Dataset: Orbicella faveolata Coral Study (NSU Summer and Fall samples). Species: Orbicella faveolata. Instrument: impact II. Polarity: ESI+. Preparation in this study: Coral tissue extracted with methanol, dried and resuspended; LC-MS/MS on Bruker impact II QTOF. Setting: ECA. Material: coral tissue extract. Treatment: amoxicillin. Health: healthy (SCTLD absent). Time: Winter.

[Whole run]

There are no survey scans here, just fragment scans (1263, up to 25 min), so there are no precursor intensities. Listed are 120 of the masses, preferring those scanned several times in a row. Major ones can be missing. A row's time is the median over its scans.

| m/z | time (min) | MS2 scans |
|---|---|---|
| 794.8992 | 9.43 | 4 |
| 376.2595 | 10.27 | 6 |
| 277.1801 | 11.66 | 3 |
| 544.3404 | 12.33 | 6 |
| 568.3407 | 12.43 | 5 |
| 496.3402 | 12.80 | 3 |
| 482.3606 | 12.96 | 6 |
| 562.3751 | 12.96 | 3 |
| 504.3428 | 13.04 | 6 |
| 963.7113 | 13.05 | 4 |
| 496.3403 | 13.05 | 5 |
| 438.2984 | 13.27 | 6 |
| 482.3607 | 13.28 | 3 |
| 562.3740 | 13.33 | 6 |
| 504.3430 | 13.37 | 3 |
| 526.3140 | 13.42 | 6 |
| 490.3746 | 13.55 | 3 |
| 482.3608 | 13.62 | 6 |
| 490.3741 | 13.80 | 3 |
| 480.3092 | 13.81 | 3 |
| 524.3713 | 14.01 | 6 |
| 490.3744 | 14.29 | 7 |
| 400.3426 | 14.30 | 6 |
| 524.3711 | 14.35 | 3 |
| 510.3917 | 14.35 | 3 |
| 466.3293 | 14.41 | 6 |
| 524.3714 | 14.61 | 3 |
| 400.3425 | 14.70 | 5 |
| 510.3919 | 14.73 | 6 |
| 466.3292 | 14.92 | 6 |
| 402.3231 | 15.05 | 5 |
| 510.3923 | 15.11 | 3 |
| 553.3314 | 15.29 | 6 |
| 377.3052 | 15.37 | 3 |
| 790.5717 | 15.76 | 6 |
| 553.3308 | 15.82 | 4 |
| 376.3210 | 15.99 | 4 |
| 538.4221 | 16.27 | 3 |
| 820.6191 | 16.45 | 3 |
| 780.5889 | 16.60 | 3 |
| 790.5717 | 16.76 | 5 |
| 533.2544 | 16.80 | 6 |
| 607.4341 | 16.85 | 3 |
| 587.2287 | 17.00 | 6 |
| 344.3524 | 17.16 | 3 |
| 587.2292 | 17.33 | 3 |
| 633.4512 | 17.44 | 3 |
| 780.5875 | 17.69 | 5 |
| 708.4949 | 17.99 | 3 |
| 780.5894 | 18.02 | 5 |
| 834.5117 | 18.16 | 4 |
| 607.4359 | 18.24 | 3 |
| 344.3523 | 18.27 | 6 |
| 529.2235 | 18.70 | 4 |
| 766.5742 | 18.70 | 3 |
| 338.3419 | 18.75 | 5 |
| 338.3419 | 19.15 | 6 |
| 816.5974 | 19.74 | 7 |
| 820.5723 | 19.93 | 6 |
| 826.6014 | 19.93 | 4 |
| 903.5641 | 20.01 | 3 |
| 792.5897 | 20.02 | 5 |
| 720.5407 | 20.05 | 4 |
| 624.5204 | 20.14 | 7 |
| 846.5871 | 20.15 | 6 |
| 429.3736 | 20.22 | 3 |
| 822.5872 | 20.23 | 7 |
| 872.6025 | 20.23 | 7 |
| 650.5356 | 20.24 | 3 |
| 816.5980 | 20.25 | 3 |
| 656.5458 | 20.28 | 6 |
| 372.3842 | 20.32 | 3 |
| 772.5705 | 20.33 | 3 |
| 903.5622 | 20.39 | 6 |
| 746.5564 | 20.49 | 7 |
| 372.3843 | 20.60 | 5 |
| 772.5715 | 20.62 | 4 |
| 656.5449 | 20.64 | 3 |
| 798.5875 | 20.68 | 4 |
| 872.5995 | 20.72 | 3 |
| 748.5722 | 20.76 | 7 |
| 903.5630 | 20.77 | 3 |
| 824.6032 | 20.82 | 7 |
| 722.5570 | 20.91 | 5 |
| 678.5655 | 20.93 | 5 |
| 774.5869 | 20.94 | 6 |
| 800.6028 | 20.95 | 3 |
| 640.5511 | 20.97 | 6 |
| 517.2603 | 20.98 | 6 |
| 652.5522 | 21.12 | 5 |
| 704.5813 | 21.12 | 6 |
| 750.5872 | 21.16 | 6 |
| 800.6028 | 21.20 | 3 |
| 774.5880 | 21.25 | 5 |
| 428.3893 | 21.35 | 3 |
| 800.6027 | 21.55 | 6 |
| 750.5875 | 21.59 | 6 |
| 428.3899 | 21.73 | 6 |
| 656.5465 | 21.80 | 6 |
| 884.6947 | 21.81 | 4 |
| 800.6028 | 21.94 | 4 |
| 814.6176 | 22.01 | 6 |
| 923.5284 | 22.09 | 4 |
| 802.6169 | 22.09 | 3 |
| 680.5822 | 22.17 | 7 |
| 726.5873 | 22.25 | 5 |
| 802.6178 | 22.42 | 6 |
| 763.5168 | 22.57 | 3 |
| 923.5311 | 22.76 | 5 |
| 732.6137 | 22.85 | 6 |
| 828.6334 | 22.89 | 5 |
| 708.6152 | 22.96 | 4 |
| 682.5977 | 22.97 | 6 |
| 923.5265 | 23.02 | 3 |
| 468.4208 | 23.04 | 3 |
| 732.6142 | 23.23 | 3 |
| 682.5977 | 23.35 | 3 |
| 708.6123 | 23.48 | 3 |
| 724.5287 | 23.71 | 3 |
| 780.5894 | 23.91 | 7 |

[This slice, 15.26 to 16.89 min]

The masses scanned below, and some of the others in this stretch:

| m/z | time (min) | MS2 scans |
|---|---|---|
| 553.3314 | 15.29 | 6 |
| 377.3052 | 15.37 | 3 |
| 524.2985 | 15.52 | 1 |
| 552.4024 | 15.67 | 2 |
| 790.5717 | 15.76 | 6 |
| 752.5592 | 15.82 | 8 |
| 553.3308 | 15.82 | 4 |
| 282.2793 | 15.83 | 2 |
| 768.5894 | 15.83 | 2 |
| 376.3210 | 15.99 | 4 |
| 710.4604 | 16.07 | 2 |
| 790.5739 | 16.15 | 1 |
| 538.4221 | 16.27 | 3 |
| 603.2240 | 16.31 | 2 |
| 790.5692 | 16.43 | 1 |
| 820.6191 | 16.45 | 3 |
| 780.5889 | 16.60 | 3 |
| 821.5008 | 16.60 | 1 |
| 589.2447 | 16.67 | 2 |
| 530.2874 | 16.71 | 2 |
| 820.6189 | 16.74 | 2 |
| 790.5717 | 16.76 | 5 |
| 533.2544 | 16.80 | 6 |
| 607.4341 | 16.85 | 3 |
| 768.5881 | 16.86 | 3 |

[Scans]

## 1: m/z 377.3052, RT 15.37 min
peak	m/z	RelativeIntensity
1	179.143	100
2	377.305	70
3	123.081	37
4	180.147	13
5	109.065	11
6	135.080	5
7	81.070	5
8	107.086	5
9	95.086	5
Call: Best ion formula, uncertain: C24H41O3+.
Assigned peaks: m/z 81.070 C6H9+; m/z 95.086 C7H11+; m/z 107.086 C8H11+; m/z 109.065 C7H9O+; m/z 123.081 C8H11O+; m/z 135.080 C9H11O+; m/z 179.143 C12H19O+; m/z 377.305 precursor

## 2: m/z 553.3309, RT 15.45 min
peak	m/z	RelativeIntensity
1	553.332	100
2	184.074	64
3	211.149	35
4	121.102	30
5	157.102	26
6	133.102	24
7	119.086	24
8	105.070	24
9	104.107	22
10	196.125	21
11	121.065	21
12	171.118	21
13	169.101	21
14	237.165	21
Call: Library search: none. Formula: undetermined. Fragments with one fitting formula: 169.101 C13H13+, 133.102 C10H13+, 121.102 C9H13+, 121.065 C8H9O+, 119.086 C9H11+, 105.070 C8H9+, 104.107 C5H14NO+. Commonly read as 104.107 (choline), though other structures fit.

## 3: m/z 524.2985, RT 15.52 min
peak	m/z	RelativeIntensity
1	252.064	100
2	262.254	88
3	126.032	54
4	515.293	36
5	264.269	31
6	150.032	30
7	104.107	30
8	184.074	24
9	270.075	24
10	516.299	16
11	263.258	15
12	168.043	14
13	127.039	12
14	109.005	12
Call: Best ion formula, uncertain: C24H47NO9P+. This spectrum alone may not be enough to confirm it.
Assigned peaks: m/z 104.107 C5H14NO+; m/z 109.005 C2H6O3P+; m/z 126.032 C2H9NO3P+; m/z 127.039 C6H7O3+; m/z 150.032 C4H9NO3P+; m/z 262.254 C18H32N+; m/z 264.269 C18H34N+

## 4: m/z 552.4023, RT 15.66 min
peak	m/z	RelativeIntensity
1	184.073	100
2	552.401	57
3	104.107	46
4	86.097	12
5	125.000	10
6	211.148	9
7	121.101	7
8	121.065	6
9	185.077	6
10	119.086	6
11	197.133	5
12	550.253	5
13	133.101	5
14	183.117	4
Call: LPC 20:0, C28H58NO7P, [M+H]+; lysophosphatidylcholine by its class-specific fragments.
Assigned peaks: m/z 86.097 C5H12N+; m/z 104.107 C5H14NO+; m/z 121.065 C8H9O+; m/z 121.101 C9H13+; m/z 125.000 C2H6O4P+; m/z 133.101 C10H13+; m/z 183.117 C14H15+; m/z 197.133 C15H17+; m/z 211.148 C16H19+; m/z 552.401 precursor

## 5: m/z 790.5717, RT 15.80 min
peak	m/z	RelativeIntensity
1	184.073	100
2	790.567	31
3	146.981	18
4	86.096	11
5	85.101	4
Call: Best ion formula, uncertain: C44H82NNaO7P+. Class: Glycerophospholipids.
Assigned peaks: m/z 85.101 C6H13+; m/z 86.096 C5H12N+; m/z 146.981 C2H5NaO4P+; m/z 790.567 precursor

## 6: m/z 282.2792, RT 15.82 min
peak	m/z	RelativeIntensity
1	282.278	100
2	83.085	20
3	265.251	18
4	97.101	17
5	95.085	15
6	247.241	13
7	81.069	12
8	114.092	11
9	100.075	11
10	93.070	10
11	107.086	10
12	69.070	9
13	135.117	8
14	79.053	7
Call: A weak lead: FA 18:1 amide, C18H35NO, [M+H]+.
Assigned peaks: m/z 69.070 C5H9+; m/z 79.053 C6H7+; m/z 81.069 C6H9+; m/z 83.085 C6H11+; m/z 93.070 C7H9+; m/z 95.085 C7H11+; m/z 97.101 C7H13+; m/z 100.075 C5H10NO+; m/z 114.092 C6H12NO+; m/z 135.117 C10H15+; m/z 247.241 C18H31+; m/z 265.251 C18H33O+; m/z 282.278 precursor

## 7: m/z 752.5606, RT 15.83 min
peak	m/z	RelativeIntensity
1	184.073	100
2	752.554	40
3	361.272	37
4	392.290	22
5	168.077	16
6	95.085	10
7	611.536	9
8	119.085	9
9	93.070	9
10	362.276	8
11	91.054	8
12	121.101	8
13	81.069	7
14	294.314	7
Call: Ion formula C43H79NO7P+; adduct and structure open.
Assigned peaks: m/z 81.069 C6H9+; m/z 91.054 C7H7+; m/z 93.070 C7H9+; m/z 95.085 C7H11+; m/z 119.085 C9H11+; m/z 121.101 C9H13+; m/z 168.077 C5H15NO3P+; m/z 294.314 C20H40N+; m/z 361.272 C23H37O3+; m/z 392.290 C20H43NO4P+; m/z 611.536 C41H71O3+; m/z 752.554 precursor

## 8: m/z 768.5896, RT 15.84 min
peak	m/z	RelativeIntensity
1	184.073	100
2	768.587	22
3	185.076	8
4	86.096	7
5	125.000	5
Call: ether phosphatidylcholine; PC O-36:4; C44H82NO7P; [M+H]+. Only the total of carbons and double bonds is known.
Assigned peaks: m/z 86.096 C5H12N+; m/z 125.000 C2H6O4P+; m/z 768.587 precursor

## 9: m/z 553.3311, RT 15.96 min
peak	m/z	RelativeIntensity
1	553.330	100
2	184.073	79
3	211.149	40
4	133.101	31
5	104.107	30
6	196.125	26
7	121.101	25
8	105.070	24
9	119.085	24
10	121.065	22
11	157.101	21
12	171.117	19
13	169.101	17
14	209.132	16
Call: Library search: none. Formula: undetermined. Fragments with one fitting formula: 171.117 C13H15+, 169.101 C13H13+, 157.101 C12H13+, 133.101 C10H13+, 121.101 C9H13+, 121.065 C8H9O+, 119.085 C9H11+, 105.070 C8H9+, 104.107 C5H14NO+. Commonly read as 104.107 (choline), though other structures fit.

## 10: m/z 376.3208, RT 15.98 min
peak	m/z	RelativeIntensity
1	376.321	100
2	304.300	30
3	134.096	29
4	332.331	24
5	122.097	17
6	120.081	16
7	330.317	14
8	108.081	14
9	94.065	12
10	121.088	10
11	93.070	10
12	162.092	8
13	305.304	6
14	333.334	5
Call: Ion formula C24H42NO2+; adduct and structure open.
Assigned peaks: m/z 93.070 C7H9+; m/z 94.065 C6H8N+; m/z 108.081 C7H10N+; m/z 120.081 C8H10N+; m/z 121.088 C8H11N+•; m/z 122.097 C8H12N+; m/z 134.096 C9H12N+; m/z 162.092 C10H12NO+; m/z 304.300 C21H38N+; m/z 330.317 C23H40N+; m/z 332.331 C23H42N+; m/z 376.321 precursor

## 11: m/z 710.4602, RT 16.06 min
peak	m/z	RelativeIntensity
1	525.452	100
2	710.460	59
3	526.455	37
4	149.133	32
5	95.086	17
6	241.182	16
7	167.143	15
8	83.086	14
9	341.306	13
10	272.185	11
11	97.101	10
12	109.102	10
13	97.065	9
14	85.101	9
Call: A weak lead: PS 29:0;O, C35H68NO11P, [M+H]+.
Assigned peaks: m/z 83.086 C6H11+; m/z 85.101 C6H13+; m/z 95.086 C7H11+; m/z 97.065 C6H9O+; m/z 97.101 C7H13+; m/z 109.102 C8H13+; m/z 149.133 C11H17+; m/z 167.143 C11H19O+; m/z 241.182 C17H23N+•; m/z 272.185 C14H26NO4+; m/z 341.306 C21H41O3+; m/z 525.452 C32H61O5+; m/z 710.460 precursor

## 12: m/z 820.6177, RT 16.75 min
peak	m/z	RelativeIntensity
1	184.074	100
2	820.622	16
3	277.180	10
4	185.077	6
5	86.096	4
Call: C48H87NO7P+; most likely C48H86NO7P as [M+H]+. No structure assigned. Class: Glycerophospholipids.
Assigned peaks: m/z 86.096 C5H12N+; m/z 277.180 C17H25O3+; m/z 820.622 precursor

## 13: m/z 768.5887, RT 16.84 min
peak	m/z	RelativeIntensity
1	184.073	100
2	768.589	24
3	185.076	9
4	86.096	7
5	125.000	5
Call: Lipid: PC O-36:4 (C44H82NO7P, [M+H]+).
Assigned peaks: m/z 86.096 C5H12N+; m/z 125.000 C2H6O4P+; m/z 768.589 precursor

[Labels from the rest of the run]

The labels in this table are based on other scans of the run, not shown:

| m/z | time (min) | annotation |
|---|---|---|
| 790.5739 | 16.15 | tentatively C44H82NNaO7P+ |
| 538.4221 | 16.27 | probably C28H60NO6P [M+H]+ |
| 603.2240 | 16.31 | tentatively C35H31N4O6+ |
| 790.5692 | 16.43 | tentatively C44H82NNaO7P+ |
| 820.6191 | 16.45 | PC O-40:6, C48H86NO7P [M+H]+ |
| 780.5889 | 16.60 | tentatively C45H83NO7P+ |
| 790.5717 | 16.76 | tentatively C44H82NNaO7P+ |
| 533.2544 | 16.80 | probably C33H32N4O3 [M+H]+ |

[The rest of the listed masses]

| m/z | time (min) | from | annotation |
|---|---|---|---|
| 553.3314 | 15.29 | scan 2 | unlabelled |
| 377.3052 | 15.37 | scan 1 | tentatively C24H41O3+ |
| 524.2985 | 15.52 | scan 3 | tentatively C24H47NO9P+ |
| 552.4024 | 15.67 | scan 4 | LPC 20:0, C28H58NO7P [M+H]+ |
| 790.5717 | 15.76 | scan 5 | tentatively C44H82NNaO7P+ |
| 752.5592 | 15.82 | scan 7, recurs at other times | C43H79NO7P+ (perhaps background, or a peak's tail) |
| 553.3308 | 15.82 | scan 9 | unlabelled |
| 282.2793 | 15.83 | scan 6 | tentatively FA 18:1 amide, C18H35NO [M+H]+, usually a lab contaminant |
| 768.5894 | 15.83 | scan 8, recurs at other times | PC O-36:4, C44H82NO7P [M+H]+ (perhaps background, or a peak's tail) |
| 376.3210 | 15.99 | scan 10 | C24H42NO2+ |
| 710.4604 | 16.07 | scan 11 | tentatively PS 29:0;O, C35H68NO11P [M+H]+ |
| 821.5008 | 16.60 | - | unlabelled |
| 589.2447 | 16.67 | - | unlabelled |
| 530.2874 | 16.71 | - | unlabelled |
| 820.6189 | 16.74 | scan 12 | probably C48H86NO7P [M+H]+ |
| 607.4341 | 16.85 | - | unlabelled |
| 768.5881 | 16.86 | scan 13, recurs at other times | PC O-36:4, C44H82NO7P [M+H]+ (perhaps background, or a peak's tail) |